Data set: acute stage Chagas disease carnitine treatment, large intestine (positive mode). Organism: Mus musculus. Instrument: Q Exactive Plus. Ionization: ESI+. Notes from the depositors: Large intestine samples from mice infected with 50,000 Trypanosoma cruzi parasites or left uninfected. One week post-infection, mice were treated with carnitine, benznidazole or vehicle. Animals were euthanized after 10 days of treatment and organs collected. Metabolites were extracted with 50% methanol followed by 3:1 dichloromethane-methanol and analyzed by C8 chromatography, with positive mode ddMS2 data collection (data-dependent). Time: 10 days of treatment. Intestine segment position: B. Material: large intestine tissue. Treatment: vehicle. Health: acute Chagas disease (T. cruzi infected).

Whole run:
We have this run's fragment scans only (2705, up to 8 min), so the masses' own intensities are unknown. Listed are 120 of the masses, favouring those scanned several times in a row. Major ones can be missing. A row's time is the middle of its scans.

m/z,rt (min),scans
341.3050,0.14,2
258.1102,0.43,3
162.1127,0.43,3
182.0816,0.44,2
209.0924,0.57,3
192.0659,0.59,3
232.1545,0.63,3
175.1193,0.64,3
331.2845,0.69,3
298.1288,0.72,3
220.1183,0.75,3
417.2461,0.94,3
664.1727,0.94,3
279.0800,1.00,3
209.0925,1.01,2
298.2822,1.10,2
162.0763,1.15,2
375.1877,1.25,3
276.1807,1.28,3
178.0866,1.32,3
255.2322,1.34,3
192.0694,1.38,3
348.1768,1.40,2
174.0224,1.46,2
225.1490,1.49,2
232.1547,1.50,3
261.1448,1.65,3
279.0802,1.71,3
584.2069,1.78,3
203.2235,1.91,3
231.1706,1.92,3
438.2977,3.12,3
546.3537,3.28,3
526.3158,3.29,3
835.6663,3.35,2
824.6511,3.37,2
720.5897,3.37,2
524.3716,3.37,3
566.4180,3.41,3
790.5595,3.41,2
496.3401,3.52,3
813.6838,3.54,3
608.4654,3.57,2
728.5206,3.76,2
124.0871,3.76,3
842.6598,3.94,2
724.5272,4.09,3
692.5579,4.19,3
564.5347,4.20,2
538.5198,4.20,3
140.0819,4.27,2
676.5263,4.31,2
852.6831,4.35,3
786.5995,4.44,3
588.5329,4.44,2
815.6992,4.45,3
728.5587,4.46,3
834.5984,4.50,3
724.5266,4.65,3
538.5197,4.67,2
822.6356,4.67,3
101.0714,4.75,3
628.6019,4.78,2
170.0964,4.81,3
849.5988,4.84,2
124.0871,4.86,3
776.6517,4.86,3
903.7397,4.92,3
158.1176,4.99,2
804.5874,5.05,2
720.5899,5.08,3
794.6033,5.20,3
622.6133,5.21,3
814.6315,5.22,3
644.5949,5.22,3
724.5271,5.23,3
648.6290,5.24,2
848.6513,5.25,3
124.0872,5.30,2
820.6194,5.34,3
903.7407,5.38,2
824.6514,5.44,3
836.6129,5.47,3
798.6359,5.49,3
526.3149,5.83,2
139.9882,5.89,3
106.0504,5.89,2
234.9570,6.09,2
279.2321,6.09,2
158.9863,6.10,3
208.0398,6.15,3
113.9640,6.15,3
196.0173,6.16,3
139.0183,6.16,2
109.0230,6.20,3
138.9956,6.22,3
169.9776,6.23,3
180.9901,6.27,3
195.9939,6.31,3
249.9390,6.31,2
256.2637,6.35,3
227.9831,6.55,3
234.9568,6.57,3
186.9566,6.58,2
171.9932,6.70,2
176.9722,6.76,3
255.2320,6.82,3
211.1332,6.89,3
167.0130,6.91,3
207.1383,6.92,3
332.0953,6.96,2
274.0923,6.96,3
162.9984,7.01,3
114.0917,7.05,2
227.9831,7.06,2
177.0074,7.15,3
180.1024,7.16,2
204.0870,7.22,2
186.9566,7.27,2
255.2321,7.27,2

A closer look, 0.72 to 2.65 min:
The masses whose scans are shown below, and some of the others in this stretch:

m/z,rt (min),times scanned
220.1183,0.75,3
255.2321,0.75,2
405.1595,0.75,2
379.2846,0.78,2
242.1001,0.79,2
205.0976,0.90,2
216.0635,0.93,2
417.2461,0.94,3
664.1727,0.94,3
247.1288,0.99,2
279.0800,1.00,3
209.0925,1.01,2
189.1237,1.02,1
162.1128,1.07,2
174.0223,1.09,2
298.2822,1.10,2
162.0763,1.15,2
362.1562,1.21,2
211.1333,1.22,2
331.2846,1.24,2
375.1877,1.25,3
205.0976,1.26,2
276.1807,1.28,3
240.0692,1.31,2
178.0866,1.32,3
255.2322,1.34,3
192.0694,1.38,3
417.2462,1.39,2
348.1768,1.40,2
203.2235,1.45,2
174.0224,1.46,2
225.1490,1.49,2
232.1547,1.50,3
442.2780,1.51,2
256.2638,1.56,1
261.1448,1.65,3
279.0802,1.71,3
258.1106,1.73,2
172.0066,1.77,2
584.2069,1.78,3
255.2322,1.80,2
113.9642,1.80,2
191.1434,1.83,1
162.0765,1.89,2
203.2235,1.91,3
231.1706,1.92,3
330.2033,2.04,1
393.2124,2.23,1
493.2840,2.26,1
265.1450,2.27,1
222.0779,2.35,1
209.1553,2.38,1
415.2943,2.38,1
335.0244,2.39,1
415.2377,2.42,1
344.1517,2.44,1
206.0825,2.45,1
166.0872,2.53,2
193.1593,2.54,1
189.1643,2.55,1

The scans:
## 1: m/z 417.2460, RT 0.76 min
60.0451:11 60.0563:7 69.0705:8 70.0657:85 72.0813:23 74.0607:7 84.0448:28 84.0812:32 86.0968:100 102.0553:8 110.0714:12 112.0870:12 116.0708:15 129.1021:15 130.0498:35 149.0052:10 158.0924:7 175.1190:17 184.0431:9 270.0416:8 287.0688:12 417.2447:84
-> Ion C17H33N6O6+, likely [M+H]+ of C17H32N6O6; structure open. (p = 0.96). Likely class: Polypeptides.
Peaks:
- 417.2447 C17H33N6O6+ (precursor)
- 175.1190 C6H15N4O2+
- 158.0924 C6H12N3O2+
- 130.0498 C5H8NO3+
- 129.1021 C6H13N2O+
- 116.0708 C5H10NO2+
- 112.0870 C5H10N3+
- 110.0714 C5H8N3+
- 102.0553 C4H8NO2+
- 86.0968 C5H12N+
- 84.0812 C5H10N+
- 84.0448 C4H6NO+
- 74.0607 C3H8NO+
- 72.0813 C4H10N+
- 70.0657 C4H8N+
- 69.0705 C5H9+
- 60.0451 C2H6NO+

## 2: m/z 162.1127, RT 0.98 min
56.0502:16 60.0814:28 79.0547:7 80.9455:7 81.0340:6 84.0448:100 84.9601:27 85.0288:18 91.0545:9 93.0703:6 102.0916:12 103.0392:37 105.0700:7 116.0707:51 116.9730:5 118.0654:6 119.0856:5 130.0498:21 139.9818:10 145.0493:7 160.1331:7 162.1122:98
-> Composition C7H16NO3+; not identified further. (p = 1.00). Likely class: Organonitrogen compounds.
Peaks:
- 162.1122 C7H16NO3+ (precursor)
- 116.0707 C5H10NO2+ (loss of C2H6O)
- 103.0392 C4H7O3+ (loss of C3H9N)
- 102.0916 C5H12NO+ (loss of C2H4O2)
- 91.0545 C7H7+
- 85.0288 C4H5O2+
- 84.0448 C4H6NO+
- 81.0340 C5H5O+
- 79.0547 C6H7+
- 60.0814 C3H10N+
- 56.0502 C3H6N+

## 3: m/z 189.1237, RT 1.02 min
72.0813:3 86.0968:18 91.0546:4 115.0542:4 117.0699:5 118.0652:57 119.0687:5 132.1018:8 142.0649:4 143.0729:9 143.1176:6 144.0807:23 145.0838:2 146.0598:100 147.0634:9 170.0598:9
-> Ion C8H17N2O3+, likely [M+H]+ of C8H16N2O3; structure open. Some main peaks are unassigned, so the spectrum may be mixed.

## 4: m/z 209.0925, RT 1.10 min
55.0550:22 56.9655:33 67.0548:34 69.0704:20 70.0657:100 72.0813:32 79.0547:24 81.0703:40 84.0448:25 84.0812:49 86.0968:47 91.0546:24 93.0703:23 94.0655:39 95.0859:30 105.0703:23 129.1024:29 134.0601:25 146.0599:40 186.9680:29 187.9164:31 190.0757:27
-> Ion formula probably C10H13N2O3+. (p = 0.78).
Peaks:
- 146.0599 C9H8NO+ (loss of CH5NO2)
- 134.0601 C8H8NO+ (loss of C2H5NO2)
- 105.0703 C8H9+
- 95.0859 C7H11+
- 94.0655 C6H8N+
- 93.0703 C7H9+
- 91.0546 C7H7+
- 84.0812 C5H10N+
- 84.0448 C4H6NO+
- 81.0703 C6H9+
- 79.0547 C6H7+
- 72.0813 C4H10N+
- 70.0657 C4H8N+
- 69.0704 C5H9+
- 67.0548 C5H7+
- 55.0550 C4H7+

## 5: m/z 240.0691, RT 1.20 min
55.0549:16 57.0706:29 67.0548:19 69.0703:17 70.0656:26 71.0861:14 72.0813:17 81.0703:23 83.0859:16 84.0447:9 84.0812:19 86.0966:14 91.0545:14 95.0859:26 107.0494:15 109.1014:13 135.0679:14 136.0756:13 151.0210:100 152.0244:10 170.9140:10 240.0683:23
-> Ion formula probably C11H14NO3S+. This spectrum alone may not be enough to confirm it. (p = 0.74).
Chance of each structure for C11H13NO3S [M+H]+:
- O=C(O)C1CSC(Cc2ccc(O)cc2)N1 (in silico), p=0.11
- something else, p=0.89
Peaks:
- 240.0683 C11H14NO3S+ (precursor)
- 151.0210 C8H7OS+ (loss of C3H7NO2)
- 136.0756 C8H10NO+
- 135.0679 C8H9NO+•
- 109.1014 C8H13+
- 107.0494 C7H7O+
- 95.0859 C7H11+
- 91.0545 C7H7+
- 84.0812 C5H10N+
- 84.0447 C4H6NO+
- 83.0859 C6H11+
- 81.0703 C6H9+
- 72.0813 C4H10N+
- 71.0861 C5H11+
- 70.0656 C4H8N+
- 69.0703 C5H9+
- 67.0548 C5H7+
- 57.0706 C4H9+
- 55.0549 C4H7+

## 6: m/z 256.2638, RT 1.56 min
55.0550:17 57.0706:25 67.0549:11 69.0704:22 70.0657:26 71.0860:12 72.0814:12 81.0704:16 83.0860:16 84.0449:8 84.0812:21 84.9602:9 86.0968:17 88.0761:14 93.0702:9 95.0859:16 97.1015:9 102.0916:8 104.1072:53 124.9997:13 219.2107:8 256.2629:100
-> Ion C16H34NO+, likely [M+H]+ of C16H33NO; structure open. A better scan would help confirm this. (p = 0.79).
Chance of each structure for C16H33NO [M+H]+:
- Palmitamide, CCCCCCCCCCCCCCCC(N)=O, p=0.25
- something else, p=0.75
Peaks:
- 256.2629 C16H34NO+ (precursor)
- 104.1072 C5H14NO+
- 102.0916 C5H12NO+
- 97.1015 C7H13+
- 95.0859 C7H11+
- 93.0702 C7H9+
- 88.0761 C4H10NO+
- 86.0968 C5H12N+
- 84.0812 C5H10N+
- 83.0860 C6H11+
- 81.0704 C6H9+
- 72.0814 C4H10N+
- 71.0860 C5H11+
- 70.0657 C4H8N+
- 69.0704 C5H9+
- 67.0549 C5H7+
- 57.0706 C4H9+
- 55.0550 C4H7+

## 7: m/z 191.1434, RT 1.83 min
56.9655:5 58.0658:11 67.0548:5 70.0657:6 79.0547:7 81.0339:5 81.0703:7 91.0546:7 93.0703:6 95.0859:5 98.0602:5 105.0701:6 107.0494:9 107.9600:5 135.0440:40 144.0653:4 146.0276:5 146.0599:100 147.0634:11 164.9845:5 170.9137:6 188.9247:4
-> Composition C13H19O+; not identified further. This ion alone may not settle the call. Some main peaks are unassigned, so the spectrum may be mixed.

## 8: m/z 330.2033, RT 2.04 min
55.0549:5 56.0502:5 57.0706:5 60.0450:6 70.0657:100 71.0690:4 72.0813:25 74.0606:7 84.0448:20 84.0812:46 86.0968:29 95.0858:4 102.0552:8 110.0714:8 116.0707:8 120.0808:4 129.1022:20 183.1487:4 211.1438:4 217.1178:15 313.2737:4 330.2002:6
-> Low-mass fragments fit 116.0707 C5H10NO2+, 110.0714 C5H8N3+, 102.0552 C4H8NO2+, 86.0968 C5H12N+, 84.0812 C5H10N+, 84.0448 C4H6NO+, 74.0606 C3H8NO+, 72.0813 C4H10N+, 70.0657 C4H8N+, 60.0450 C2H6NO+. Formula candidates: C15H28N3O5+, score 0.14.

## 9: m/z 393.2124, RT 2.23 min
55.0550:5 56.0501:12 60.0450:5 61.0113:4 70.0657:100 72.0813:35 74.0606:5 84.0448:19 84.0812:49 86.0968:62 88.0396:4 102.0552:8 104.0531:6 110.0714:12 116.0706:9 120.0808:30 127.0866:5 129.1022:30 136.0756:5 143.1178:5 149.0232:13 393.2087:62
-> Low-mass fragments fit 120.0808 C8H10N+, 116.0706 C5H10NO2+, 110.0714 C5H8N3+, 102.0552 C4H8NO2+, 86.0968 C5H12N+, 84.0812 C5H10N+, 84.0448 C4H6NO+, 72.0813 C4H10N+, 70.0657 C4H8N+, 60.0450 C2H6NO+, 56.0501 C3H6N+.

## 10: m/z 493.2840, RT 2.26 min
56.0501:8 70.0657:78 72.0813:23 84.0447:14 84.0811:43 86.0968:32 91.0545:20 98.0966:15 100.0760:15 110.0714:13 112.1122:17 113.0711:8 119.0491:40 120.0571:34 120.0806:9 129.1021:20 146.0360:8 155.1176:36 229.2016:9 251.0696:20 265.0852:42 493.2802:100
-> Ion formula probably C28H37N4O4+. (p = 0.50).
Chance of each structure for C28H36N4O4 [M+H]+:
- O=C1C2c3cc(ccc3OC2c2ccc(O)cc2)C2CC(O)=NCCCN1CCCCNCCCN2, p=0.21
- something else, p=0.79
Peaks:
- 493.2802 C28H37N4O4+ (precursor)
- 229.2016 C11H25N4O+
- 155.1176 C8H15N2O+
- 146.0360 C7H4N3O+
- 129.1021 C6H13N2O+
- 120.0806 C8H10N+
- 120.0571 C8H8O+•
- 119.0491 C8H7O+
- 113.0711 C5H9N2O+
- 112.1122 C7H14N+
- 110.0714 C5H8N3+
- 100.0760 C5H10NO+
- 98.0966 C6H12N+
- 91.0545 C7H7+
- 86.0968 C5H12N+
- 84.0811 C5H10N+
- 84.0447 C4H6NO+
- 72.0813 C4H10N+
- 70.0657 C4H8N+
- 56.0501 C3H6N+

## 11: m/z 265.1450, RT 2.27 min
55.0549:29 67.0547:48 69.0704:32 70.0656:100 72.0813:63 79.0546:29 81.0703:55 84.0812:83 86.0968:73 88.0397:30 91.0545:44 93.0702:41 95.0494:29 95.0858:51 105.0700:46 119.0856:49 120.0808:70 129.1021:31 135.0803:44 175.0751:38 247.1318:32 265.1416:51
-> Low-mass fragments fit 120.0808 C8H10N+, 119.0856 C9H11+, 105.0700 C8H9+, 95.0858 C7H11+, 95.0494 C6H7O+, 93.0702 C7H9+, 91.0545 C7H7+, 88.0397 C3H6NO2+, 81.0703 C6H9+, 79.0546 C6H7+, 72.0813 C4H10N+, 70.0656 C4H8N+, 69.0704 C5H9+, 67.0547 C5H7+, 55.0549 C4H7+. Formula candidates: C16H17N4+, score 0.31.

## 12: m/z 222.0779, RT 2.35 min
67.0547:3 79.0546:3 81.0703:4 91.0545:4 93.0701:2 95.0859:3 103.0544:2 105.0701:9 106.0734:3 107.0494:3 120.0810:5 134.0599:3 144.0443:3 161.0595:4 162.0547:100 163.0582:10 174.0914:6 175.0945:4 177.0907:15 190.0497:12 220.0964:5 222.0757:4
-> Low-mass fragments fit 120.0810 C8H10N+, 105.0701 C8H9+.

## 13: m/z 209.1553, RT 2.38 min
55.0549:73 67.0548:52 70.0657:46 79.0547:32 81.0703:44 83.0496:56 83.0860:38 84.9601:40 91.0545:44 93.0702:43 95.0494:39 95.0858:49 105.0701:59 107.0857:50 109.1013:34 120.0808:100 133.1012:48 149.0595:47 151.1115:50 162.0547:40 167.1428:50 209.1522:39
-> Low-mass fragments fit 133.1012 C10H13+, 109.1013 C8H13+, 107.0857 C8H11+, 105.0701 C8H9+, 95.0858 C7H11+, 95.0494 C6H7O+, 93.0702 C7H9+, 91.0545 C7H7+, 83.0860 C6H11+, 83.0496 C5H7O+, 81.0703 C6H9+, 79.0547 C6H7+, 67.0548 C5H7+, 55.0549 C4H7+.

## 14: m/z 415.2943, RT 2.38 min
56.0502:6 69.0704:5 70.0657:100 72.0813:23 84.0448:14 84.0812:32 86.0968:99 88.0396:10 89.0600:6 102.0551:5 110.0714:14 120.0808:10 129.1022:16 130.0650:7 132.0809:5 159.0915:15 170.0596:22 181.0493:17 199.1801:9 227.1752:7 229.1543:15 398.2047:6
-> Ion C20H39N4O5+, likely [M+H]+ of C20H38N4O5; structure open. (p = 0.89).
Peaks:
- 229.1543 C11H21N2O3+
- 227.1752 C12H23N2O2+
- 199.1801 C11H23N2O+
- 181.0493 C9H9O4+
- 170.0596 C11H8NO+
- 159.0915 C10H11N2+
- 132.0809 C9H10N+
- 130.0650 C9H8N+
- 129.1022 C6H13N2O+
- 120.0808 C8H10N+
- 110.0714 C5H8N3+
- 102.0551 C4H8NO2+
- 88.0396 C3H6NO2+
- 86.0968 C5H12N+
- 84.0812 C5H10N+
- 84.0448 C4H6NO+
- 72.0813 C4H10N+
- 70.0657 C4H8N+
- 69.0704 C5H9+
- 56.0502 C3H6N+

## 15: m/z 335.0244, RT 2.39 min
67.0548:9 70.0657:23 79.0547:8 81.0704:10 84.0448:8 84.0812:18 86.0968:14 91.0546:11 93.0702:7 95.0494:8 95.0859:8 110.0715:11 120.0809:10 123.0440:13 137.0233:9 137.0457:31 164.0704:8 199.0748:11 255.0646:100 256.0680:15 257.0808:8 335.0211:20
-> Low-mass fragments fit 120.0809 C8H10N+, 110.0715 C5H8N3+, 95.0859 C7H11+, 95.0494 C6H7O+, 93.0702 C7H9+, 91.0546 C7H7+, 86.0968 C5H12N+, 84.0812 C5H10N+, 84.0448 C4H6NO+, 81.0704 C6H9+, 79.0547 C6H7+, 70.0657 C4H8N+, 67.0548 C5H7+.

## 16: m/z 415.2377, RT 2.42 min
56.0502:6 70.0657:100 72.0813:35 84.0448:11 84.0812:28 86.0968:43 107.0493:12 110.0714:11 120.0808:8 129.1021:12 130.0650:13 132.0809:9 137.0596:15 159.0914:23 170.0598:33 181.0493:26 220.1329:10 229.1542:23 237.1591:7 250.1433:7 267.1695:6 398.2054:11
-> Low-mass fragments fit 159.0914 C10H11N2+, 132.0809 C9H10N+, 130.0650 C9H8N+, 120.0808 C8H10N+, 110.0714 C5H8N3+, 107.0493 C7H7O+, 86.0968 C5H12N+, 84.0812 C5H10N+, 84.0448 C4H6NO+, 72.0813 C4H10N+, 70.0657 C4H8N+, 56.0502 C3H6N+. Formula candidates: C19H35N4O4S+, score 0.10.

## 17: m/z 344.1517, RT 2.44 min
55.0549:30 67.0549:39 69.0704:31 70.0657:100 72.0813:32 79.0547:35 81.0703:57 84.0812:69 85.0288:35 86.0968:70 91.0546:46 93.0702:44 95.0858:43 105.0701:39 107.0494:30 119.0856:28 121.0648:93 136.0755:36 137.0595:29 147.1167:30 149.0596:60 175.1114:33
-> Formula candidates: C16H26NO5S+, score 0.67. Under C16H26NO5S+: assigned ions: 175.1114 C12H15O+, 149.0596 C9H9O2+, 147.1167 C11H15+, 137.0595 C8H9O2+, 136.0755 C8H10NO+, 121.0648 C8H9O+, 119.0856 C9H11+, 107.0494 C7H7O+, 105.0701 C8H9+, 95.0858 C7H11+, 93.0702 C7H9+, 91.0546 C7H7+, 86.0968 C5H12N+, 85.0288 C4H5O2+, 84.0812 C5H10N+, 81.0703 C6H9+, 79.0547 C6H7+, 72.0813 C4H10N+, 70.0657 C4H8N+, 69.0704 C5H9+, 67.0549 C5H7+, 55.0549 C4H7+.

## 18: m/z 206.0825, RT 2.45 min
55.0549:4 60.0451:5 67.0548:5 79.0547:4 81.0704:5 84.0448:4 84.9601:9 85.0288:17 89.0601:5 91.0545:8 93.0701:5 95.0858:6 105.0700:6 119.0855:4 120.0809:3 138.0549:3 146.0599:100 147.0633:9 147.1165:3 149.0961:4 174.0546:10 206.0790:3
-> Ion C11H12NO3+, likely [M+H]+ of C11H11NO3; structure open. A better scan would help confirm this. (p = 0.76).
Chance of each structure for C11H11NO3 [M+H]+:
- N-Cinnamoylglycine, O=C(O)CNC(=O)C=Cc1ccccc1, p=0.14
- something else, p=0.86
Peaks:
- 174.0546 C10H8NO2+ (loss of CH4O)
- 146.0599 C9H8NO+ (loss of C2H4O2)
- 105.0700 C8H9+
- 93.0701 C7H9+
- 91.0545 C7H7+
- 85.0288 C4H5O2+
- 81.0704 C6H9+
- 67.0548 C5H7+
- 60.0451 C2H6NO+

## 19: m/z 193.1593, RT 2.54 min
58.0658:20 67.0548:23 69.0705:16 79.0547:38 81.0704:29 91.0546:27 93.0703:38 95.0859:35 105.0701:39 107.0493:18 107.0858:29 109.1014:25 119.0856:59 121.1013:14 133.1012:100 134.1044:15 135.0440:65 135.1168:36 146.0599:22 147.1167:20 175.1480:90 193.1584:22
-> Ion C13H21O+, likely [M+H]+ of C13H20O; structure open. (p = 0.78).
Peaks:
- 193.1584 C13H21O+ (precursor)
- 175.1480 C13H19+ (loss of H2O)
- 147.1167 C11H15+ (loss of C2H6O)
- 135.1168 C10H15+ (loss of C3H6O)
- 133.1012 C10H13+ (loss of C3H8O)
- 121.1013 C9H13+ (loss of C4H8O)
- 119.0856 C9H11+ (loss of C4H10O)
- 109.1014 C8H13+ (loss of C5H8O)
- 107.0858 C8H11+ (loss of C5H10O)
- 107.0493 C7H7O+ (loss of C6H14)
- 105.0701 C8H9+ (loss of C5H12O)
- 95.0859 C7H11+ (loss of C6H10O)
- 93.0703 C7H9+
- 91.0546 C7H7+
- 81.0704 C6H9+
- 79.0547 C6H7+
- 69.0705 C5H9+
- 67.0548 C5H7+

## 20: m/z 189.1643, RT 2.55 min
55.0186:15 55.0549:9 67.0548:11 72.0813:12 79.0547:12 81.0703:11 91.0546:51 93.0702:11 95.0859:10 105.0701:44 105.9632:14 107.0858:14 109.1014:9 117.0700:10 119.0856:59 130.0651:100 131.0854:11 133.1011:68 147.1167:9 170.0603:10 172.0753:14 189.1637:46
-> Composition C14H21+; not identified further. (p = 0.91).
Peaks:
- 189.1637 C14H21+ (precursor)
- 147.1167 C11H15+ (loss of C3H6)
- 133.1011 C10H13+ (loss of C4H8)
- 131.0854 C10H11+ (loss of C4H10)
- 119.0856 C9H11+ (loss of C5H10)
- 117.0700 C9H9+ (loss of C5H12)
- 109.1014 C8H13+ (loss of C6H8)
- 107.0858 C8H11+ (loss of C6H10)
- 105.0701 C8H9+ (loss of C6H12)
- 95.0859 C7H11+ (loss of C7H10)
- 93.0702 C7H9+ (loss of C7H12)
- 91.0546 C7H7+ (loss of C7H14)
- 81.0703 C6H9+
- 79.0547 C6H7+
- 67.0548 C5H7+
- 55.0549 C4H7+

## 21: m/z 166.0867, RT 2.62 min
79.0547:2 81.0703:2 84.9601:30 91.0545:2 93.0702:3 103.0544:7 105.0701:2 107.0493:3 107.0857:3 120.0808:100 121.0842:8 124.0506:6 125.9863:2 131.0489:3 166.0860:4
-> [M+H]+ of C9H11NO2; best candidate, uncertain: Phenylalanine, NC(Cc1ccccc1)C(=O)O. (p = 0.56).
Chance of each structure for C9H11NO2 [M+H]+:
- Phenylalanine, NC(Cc1ccccc1)C(=O)O, p=0.56
- something else, p=0.44
Peaks:
- 166.0860 C9H12NO2+ (precursor)
- 120.0808 C8H10N+ (loss of CH2O2)
- 103.0544 C8H7+ (loss of CH5NO2)

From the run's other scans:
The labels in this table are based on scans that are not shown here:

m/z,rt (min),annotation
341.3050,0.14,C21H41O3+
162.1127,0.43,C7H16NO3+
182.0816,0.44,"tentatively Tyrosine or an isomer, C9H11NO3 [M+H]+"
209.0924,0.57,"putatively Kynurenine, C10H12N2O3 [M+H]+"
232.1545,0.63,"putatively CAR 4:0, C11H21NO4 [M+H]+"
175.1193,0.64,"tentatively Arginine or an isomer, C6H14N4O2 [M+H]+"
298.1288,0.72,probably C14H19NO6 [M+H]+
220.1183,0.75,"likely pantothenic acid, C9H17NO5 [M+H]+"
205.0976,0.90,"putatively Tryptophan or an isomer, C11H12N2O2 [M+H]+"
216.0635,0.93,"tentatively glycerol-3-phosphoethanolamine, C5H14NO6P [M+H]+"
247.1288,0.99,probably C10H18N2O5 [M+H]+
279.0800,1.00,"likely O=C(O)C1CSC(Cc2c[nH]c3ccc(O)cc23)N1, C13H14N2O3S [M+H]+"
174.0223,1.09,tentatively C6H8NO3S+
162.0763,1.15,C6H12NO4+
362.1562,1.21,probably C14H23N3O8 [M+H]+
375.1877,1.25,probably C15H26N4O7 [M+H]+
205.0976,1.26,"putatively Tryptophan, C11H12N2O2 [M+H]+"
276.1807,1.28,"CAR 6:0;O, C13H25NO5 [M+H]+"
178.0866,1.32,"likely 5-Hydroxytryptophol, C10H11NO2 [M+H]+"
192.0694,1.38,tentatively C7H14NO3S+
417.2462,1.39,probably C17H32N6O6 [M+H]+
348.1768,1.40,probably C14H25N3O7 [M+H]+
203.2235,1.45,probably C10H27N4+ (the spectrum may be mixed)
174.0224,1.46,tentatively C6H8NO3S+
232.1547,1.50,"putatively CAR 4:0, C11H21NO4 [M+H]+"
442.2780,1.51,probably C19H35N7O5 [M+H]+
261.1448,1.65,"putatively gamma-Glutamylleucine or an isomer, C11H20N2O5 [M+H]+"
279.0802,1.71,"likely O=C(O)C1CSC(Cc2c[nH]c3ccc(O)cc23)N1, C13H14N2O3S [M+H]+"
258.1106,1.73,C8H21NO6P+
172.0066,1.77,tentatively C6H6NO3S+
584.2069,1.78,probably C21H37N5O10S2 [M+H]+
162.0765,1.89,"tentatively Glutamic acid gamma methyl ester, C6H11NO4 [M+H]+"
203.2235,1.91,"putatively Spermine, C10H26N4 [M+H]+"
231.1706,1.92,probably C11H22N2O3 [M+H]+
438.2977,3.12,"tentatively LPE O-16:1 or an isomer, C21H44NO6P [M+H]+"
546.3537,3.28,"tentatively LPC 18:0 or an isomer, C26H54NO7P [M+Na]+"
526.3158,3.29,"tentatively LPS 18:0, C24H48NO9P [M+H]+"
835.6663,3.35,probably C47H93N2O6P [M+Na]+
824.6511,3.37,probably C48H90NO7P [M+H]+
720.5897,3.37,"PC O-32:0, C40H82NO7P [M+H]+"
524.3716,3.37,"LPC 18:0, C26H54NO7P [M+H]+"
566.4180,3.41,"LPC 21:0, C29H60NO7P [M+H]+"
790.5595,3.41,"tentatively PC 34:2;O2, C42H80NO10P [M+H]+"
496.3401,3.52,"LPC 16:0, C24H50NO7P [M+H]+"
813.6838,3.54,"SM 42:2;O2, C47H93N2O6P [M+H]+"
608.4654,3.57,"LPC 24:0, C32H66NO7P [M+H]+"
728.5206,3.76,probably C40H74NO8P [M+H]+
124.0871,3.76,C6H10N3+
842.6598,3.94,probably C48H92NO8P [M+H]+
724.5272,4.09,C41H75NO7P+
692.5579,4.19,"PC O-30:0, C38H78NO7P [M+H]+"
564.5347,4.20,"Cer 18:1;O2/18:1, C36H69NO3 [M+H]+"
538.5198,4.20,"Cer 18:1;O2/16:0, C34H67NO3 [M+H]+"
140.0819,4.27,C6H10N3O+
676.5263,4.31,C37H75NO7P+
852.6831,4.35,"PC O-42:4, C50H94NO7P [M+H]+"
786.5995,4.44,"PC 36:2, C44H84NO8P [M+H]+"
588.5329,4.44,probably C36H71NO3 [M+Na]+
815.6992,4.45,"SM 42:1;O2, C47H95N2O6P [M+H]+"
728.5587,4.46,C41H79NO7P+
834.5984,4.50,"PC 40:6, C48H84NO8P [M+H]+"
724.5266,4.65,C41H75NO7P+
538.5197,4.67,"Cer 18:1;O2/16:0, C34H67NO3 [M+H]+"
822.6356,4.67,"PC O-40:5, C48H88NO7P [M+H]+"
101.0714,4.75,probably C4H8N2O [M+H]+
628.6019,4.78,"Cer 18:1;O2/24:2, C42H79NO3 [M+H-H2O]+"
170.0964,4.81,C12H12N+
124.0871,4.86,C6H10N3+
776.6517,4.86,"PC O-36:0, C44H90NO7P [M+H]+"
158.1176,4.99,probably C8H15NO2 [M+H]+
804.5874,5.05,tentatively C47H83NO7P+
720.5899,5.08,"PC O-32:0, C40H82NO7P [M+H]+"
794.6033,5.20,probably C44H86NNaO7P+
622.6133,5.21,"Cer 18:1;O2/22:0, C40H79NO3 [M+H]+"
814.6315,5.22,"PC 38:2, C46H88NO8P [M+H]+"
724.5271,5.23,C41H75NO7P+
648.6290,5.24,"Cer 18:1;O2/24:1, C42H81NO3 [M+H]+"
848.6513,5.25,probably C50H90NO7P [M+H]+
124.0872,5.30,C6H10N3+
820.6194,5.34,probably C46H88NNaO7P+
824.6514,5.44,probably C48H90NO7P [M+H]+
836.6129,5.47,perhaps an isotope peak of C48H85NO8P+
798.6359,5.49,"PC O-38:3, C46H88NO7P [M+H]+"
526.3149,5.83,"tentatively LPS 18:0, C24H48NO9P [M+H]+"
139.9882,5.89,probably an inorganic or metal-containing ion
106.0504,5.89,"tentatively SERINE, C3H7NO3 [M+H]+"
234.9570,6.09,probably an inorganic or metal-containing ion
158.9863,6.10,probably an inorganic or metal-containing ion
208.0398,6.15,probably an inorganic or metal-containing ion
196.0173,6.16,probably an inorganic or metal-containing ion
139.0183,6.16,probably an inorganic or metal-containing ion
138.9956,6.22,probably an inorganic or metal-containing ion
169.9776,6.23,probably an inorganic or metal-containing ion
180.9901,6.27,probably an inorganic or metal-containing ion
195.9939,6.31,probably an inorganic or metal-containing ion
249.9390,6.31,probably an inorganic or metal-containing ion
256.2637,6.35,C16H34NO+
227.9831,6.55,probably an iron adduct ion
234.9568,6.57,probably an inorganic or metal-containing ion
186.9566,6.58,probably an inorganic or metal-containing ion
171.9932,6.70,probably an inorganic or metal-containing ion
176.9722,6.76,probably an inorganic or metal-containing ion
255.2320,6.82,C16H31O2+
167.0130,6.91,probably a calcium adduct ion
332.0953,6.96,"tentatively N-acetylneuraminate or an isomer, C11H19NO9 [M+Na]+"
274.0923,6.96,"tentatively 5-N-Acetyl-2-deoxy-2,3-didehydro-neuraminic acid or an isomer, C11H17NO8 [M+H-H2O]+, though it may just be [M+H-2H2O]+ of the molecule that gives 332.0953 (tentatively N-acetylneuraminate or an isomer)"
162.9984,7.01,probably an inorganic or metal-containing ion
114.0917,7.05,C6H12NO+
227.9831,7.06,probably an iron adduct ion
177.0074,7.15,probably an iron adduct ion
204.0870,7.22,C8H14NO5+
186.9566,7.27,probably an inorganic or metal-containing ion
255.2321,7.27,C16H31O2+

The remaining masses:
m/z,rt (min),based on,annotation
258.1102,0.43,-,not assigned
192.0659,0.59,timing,probably [M+H-NH3]+ of the molecule that gives 209.0924 (putatively Kynurenine)
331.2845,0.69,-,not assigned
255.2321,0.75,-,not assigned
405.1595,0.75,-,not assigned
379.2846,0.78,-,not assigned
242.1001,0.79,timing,probably [M+Na]+ of the molecule that gives 220.1183 (likely pantothenic acid)
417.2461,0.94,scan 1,probably C17H32N6O6 [M+H]+
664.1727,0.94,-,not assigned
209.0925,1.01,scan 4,tentatively C10H13N2O3+
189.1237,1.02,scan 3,probably C8H16N2O3 [M+H]+ (the spectrum may be mixed)
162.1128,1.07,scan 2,C7H16NO3+
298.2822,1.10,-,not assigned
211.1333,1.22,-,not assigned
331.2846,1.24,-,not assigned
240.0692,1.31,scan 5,tentatively C11H14NO3S+
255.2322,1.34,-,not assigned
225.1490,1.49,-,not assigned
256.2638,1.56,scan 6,probably C16H33NO [M+H]+
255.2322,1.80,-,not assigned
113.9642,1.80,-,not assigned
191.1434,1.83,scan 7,probably C13H19O+ (the spectrum may be mixed)
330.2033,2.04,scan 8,not assigned
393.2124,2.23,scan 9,not assigned
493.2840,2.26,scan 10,tentatively C28H37N4O4+
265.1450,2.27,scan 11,not assigned
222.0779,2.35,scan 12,not assigned
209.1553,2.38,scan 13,not assigned
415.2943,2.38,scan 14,probably C20H38N4O5 [M+H]+
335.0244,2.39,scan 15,not assigned
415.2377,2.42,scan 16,not assigned
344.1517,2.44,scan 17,not assigned
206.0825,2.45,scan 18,probably C11H11NO3 [M+H]+
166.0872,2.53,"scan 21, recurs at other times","tentatively Phenylalanine, C9H11NO2 [M+H]+ (perhaps background, or a peak's tail)"
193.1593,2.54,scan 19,probably C13H20O [M+H]+
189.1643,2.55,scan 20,C14H21+
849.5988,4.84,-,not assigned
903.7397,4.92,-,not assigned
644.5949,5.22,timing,probably [M+Na]+ of the molecule that gives 622.6133 (Cer 18:1;O2/22:0)
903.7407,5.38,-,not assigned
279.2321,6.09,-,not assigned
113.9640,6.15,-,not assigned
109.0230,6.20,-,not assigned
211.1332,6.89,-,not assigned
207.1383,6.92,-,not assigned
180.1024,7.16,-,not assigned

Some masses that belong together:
- At 0.57 min, 2 masses probably come from one molecule, putatively Kynurenine (C10H12N2O3): 209.0924 [M+H]+ and 192.0659 [M+H-NH3]+.
- At 0.75 min, 2 masses probably come from one molecule, likely pantothenic acid (C9H17NO5): 220.1183 [M+H]+ and 242.1001 [M+Na]+.
- At 5.21 min, 2 masses probably come from one molecule, Cer 18:1;O2/22:0 (C40H79NO3): 622.6133 [M+H]+ and 644.5949 [M+Na]+.